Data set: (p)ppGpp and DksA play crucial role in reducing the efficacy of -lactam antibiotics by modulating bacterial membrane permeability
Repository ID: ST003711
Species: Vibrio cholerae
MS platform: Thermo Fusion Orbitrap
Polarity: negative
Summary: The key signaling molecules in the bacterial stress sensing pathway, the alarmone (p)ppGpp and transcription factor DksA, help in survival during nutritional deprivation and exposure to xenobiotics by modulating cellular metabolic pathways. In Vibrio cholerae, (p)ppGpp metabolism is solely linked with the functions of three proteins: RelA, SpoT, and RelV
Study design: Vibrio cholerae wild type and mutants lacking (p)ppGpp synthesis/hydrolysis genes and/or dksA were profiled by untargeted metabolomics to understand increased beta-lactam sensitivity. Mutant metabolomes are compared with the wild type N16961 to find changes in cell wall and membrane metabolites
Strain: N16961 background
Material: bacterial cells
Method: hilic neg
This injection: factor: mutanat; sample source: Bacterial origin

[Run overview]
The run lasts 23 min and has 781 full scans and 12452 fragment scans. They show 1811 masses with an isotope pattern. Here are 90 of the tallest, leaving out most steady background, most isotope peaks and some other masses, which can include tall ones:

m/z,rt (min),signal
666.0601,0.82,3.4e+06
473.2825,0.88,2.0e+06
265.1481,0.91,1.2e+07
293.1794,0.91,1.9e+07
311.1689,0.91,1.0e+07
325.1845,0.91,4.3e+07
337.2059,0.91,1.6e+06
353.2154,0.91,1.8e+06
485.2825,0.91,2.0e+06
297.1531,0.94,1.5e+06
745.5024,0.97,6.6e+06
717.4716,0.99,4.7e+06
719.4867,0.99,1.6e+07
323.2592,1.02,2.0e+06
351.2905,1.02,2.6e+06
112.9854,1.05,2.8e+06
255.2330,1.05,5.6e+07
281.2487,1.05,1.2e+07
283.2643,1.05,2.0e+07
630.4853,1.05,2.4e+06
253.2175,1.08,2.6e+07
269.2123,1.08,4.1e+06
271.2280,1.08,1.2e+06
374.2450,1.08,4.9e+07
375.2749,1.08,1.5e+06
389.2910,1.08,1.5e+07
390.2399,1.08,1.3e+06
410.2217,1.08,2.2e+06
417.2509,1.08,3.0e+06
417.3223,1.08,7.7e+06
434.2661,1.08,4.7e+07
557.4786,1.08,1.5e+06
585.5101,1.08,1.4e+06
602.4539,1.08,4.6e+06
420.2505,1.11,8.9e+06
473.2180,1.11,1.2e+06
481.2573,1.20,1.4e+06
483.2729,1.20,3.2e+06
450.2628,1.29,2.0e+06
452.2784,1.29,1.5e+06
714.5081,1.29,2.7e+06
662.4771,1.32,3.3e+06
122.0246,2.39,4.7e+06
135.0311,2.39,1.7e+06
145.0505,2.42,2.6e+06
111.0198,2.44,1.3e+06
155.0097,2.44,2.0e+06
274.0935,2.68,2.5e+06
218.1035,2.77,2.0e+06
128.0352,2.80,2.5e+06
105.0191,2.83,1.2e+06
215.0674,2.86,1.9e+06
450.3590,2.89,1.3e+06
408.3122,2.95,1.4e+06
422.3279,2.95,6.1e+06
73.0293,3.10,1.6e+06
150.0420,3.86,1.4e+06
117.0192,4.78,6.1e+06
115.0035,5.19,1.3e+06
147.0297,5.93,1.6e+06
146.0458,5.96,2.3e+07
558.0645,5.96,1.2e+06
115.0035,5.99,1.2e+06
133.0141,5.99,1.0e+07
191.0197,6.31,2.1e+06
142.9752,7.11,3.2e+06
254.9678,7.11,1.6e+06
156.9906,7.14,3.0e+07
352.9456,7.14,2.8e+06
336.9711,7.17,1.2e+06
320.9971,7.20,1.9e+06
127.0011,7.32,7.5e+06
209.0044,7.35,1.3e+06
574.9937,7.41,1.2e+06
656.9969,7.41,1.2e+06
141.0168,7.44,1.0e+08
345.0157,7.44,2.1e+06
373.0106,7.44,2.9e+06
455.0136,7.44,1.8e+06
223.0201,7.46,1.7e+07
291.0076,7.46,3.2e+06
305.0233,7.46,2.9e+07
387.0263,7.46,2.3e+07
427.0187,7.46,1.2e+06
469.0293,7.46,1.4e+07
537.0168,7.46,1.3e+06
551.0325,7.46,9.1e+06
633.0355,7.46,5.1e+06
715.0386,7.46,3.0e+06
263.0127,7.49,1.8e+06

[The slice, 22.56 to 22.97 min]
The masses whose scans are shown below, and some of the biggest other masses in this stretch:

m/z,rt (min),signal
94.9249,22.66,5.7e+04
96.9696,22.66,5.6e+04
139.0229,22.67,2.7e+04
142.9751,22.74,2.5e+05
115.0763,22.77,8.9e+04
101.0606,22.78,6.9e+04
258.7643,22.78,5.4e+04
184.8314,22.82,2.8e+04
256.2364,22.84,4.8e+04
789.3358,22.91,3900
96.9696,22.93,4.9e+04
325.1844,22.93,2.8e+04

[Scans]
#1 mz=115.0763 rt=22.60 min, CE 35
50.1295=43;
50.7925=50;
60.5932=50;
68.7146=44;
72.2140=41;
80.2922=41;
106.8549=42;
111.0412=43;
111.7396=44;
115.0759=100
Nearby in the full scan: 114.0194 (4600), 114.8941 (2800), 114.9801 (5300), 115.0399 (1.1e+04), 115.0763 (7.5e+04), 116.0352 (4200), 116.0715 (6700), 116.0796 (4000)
Ion formula probably C6H11O2-. A better scan would help confirm this. Much of the strong signal is not assigned to this ion.

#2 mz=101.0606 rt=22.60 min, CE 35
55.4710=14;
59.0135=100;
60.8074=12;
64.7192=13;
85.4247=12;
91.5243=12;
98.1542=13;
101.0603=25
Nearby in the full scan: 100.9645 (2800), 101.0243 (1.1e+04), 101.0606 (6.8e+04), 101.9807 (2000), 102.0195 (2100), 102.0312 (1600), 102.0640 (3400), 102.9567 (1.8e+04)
Composition C5H9O2-; not identified further. A better scan would help confirm this. (p = 0.98).
Peaks:
59.0135 = C2H3O2- (C3H6 lost)
101.0603 = precursor

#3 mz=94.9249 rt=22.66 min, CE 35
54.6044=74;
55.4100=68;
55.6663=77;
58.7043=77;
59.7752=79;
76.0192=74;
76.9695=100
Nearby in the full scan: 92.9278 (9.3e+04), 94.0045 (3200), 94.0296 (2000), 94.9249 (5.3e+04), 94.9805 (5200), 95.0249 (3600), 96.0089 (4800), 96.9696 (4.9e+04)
Reads as inorganic or metal-containing ion. A better scan would help confirm this. (p = 0.78)

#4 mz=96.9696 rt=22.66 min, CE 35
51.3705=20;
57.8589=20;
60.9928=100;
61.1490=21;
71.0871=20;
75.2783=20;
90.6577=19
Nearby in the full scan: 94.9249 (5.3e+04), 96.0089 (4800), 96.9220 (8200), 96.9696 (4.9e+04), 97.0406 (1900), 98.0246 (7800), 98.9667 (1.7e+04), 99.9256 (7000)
Ion formula probably CH2ClO3-. A better scan would help confirm this. Much of the strong signal is not assigned to this ion.

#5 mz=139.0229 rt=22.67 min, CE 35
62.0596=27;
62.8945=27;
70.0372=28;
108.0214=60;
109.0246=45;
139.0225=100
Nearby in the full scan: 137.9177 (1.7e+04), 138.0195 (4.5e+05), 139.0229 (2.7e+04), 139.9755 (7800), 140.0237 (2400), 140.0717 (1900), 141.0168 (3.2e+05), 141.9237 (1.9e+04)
Composition C6H4NO3-; not identified further. What was isolated is the M+1 isotope of that ion.

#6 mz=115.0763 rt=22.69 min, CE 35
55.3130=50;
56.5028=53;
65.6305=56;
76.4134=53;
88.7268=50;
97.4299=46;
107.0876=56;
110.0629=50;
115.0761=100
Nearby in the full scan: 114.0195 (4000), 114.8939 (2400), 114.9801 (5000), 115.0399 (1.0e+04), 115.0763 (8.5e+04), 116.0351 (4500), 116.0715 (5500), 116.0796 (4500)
Ion formula probably C6H11O2-. A better scan would help confirm this. Much of the strong signal is not assigned to this ion.

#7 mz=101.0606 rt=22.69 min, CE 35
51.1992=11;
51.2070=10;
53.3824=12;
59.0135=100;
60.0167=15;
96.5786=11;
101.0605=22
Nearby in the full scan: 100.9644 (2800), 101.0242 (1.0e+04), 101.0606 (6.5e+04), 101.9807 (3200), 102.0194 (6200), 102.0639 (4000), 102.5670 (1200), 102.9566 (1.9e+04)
Ion C5H9O2-, likely [M-H]- of C5H10O2; structure open. (p = 0.78).
Candidates for C5H10O2 [M-H]-, with the chance of each:
Propyl acetate, CCCOC(C)=O: 0.14
Isopropyl acetate, CC(=O)OC(C)C: 0.11
none of these: 0.75
Peaks:
59.0135 = C2H3O2- (C3H6 lost)
101.0605 = precursor

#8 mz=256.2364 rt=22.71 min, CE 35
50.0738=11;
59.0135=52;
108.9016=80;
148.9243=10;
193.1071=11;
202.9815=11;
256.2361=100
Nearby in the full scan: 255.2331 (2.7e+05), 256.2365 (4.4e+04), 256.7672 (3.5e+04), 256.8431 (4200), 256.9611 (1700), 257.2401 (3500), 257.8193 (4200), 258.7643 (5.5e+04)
Composition C16H31O2-; not identified further. What was isolated is the M+1 isotope of that ion. The spectrum may be mixed.

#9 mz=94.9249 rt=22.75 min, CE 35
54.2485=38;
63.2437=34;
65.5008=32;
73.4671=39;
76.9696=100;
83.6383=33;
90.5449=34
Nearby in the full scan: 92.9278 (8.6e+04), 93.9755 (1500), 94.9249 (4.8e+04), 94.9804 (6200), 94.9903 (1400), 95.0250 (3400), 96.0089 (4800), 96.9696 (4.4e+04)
Reads as inorganic or metal-containing ion. A better scan would help confirm this. (p = 0.78)

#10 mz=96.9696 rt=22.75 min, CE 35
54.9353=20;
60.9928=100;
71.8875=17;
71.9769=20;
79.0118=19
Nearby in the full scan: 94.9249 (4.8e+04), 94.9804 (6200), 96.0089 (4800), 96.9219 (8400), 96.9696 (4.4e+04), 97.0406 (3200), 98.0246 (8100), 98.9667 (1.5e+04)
Ion formula probably CH2ClO3-. A better scan would help confirm this. (p = 0.77).
Candidates, with the chance of each:
Carbonic acid, O=C(O)O as [M+Cl]-: 0.20
chloromethanetriol, OC(O)(O)Cl as [M-H]-: 0.06
none of these: 0.74
Peaks:
60.9928 = CHO3- (HCl lost)

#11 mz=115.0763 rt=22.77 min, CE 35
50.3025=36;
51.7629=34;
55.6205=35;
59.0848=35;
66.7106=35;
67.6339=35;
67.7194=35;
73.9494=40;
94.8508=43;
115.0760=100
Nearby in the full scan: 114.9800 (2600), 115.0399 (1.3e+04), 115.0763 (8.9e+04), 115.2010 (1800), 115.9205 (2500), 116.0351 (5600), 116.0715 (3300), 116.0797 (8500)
Ion formula probably C6H11O2-. A better scan would help confirm this. Much of the strong signal is not assigned to this ion.

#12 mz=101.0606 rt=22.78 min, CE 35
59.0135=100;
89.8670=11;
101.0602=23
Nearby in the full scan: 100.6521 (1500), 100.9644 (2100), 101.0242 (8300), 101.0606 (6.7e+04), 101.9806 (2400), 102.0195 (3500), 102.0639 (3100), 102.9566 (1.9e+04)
Ion C5H9O2-, likely [M-H]- of C5H10O2; structure open. A better scan would help confirm this. (p = 0.73).
Peaks:
59.0135 = C2H3O2- (C3H6 lost)
101.0602 = precursor

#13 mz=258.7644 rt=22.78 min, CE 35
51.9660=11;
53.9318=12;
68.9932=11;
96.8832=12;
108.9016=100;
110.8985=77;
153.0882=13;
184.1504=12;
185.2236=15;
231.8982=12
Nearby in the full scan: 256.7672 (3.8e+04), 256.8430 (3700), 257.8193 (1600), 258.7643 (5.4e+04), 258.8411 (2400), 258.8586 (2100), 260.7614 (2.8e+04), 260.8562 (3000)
Reads as inorganic or metal-containing ion. (p = 0.65)

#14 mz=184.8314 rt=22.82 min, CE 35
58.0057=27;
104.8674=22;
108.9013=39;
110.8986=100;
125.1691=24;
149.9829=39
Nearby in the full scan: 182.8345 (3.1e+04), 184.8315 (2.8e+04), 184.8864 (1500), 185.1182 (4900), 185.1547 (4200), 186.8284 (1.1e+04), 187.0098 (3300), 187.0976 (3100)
Reads as inorganic or metal-containing ion. A better scan would help confirm this. (p = 0.78)

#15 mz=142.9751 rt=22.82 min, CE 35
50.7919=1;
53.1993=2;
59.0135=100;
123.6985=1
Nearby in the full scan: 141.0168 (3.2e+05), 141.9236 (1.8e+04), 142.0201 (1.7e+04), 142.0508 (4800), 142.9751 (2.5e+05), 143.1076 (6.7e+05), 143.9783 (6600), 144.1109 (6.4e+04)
Ion formula probably C2H4ClO5-. Another ion of the same compound would help confirm this. (p = 0.73) The spectrum may be mixed.

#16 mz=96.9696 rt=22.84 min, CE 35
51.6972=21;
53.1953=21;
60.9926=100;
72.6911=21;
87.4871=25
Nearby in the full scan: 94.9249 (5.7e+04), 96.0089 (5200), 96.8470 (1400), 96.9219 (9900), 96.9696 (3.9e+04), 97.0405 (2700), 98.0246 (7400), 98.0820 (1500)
Ion formula probably CH2ClO3-. A better scan would help confirm this. (p = 0.77).
Candidates, with the chance of each:
Carbonic acid, O=C(O)O as [M+Cl]-: 0.20
chloromethanetriol, OC(O)(O)Cl as [M-H]-: 0.06
none of these: 0.74
Peaks:
60.9926 = CHO3- (HCl lost)

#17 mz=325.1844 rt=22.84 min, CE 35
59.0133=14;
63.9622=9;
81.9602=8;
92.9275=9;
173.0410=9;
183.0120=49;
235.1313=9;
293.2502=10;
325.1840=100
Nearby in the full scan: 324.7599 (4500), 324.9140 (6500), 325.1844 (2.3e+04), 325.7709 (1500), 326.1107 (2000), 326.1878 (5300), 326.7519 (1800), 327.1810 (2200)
Ion C18H29O3S-, likely [M-H]- of C18H30O3S; structure open. (p = 0.77). Likely class: Benzene and substituted derivatives. A better scan would help confirm this.
Candidates for C18H30O3S [M-H]-, with the chance of each:
4-dodecan-3-ylbenzenesulfonic acid, CCCCCCCCCC(CC)c1ccc(S(=O)(=O)O)cc1: 0.10
4-dodecan-2-ylbenzenesulfonic acid, CCCCCCCCCCC(C)c1ccc(S(=O)(=O)O)cc1: 0.06
Dodecylbenzenesulfonic acid, CCCCCCCCCCCCc1ccc(S(=O)(=O)O)cc1: 0.05
4-dodecan-4-ylbenzenesulfonic acid, CCCCCCCCC(CCC)c1ccc(S(=O)(=O)O)cc1: 0.03
4-dodecan-5-ylbenzenesulfonic acid, CCCCCCCC(CCCC)c1ccc(S(=O)(=O)O)cc1: 0.03
none of these: 0.73
Peaks:
59.0133 = C2H3O2-
183.0120 = C8H7O3S- (C10H22 lost)
325.1840 = precursor

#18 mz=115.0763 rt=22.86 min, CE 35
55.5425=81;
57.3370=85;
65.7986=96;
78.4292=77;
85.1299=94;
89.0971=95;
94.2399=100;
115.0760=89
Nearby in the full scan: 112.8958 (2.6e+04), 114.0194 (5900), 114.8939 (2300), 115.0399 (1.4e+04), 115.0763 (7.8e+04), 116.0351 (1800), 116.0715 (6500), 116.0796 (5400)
Ion formula probably C6H11O2-. A better scan would help confirm this. Much of the strong signal is not assigned to this ion.

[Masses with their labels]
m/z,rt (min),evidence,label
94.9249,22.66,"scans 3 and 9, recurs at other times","probably an inorganic or metal-containing ion (perhaps background, or a peak's tail)"
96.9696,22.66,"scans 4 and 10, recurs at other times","tentatively CH2ClO3- (the spectrum may be mixed) (perhaps background, or a peak's tail)"
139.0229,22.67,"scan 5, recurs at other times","perhaps an isotope peak of C6H4NO3- (perhaps background, or a peak's tail)"
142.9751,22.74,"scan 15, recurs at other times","tentatively C2H4ClO5- (the spectrum may be mixed) (perhaps background, or a peak's tail)"
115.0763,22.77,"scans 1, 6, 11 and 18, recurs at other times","tentatively C6H11O2- (the spectrum may be mixed) (perhaps background, or a peak's tail)"
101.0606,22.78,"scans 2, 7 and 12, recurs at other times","probably C5H10O2 [M-H]- (perhaps background, or a peak's tail)"
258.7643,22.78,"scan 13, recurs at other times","probably an inorganic or metal-containing ion (perhaps background, or a peak's tail)"
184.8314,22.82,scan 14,probably an inorganic or metal-containing ion
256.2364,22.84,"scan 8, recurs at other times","perhaps an isotope peak of C16H31O2- (perhaps background, or a peak's tail)"
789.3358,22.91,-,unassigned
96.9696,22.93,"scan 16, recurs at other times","tentatively CH2ClO3- (perhaps background, or a peak's tail)"
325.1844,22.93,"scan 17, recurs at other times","probably C18H30O3S [M-H]- (perhaps background, or a peak's tail)"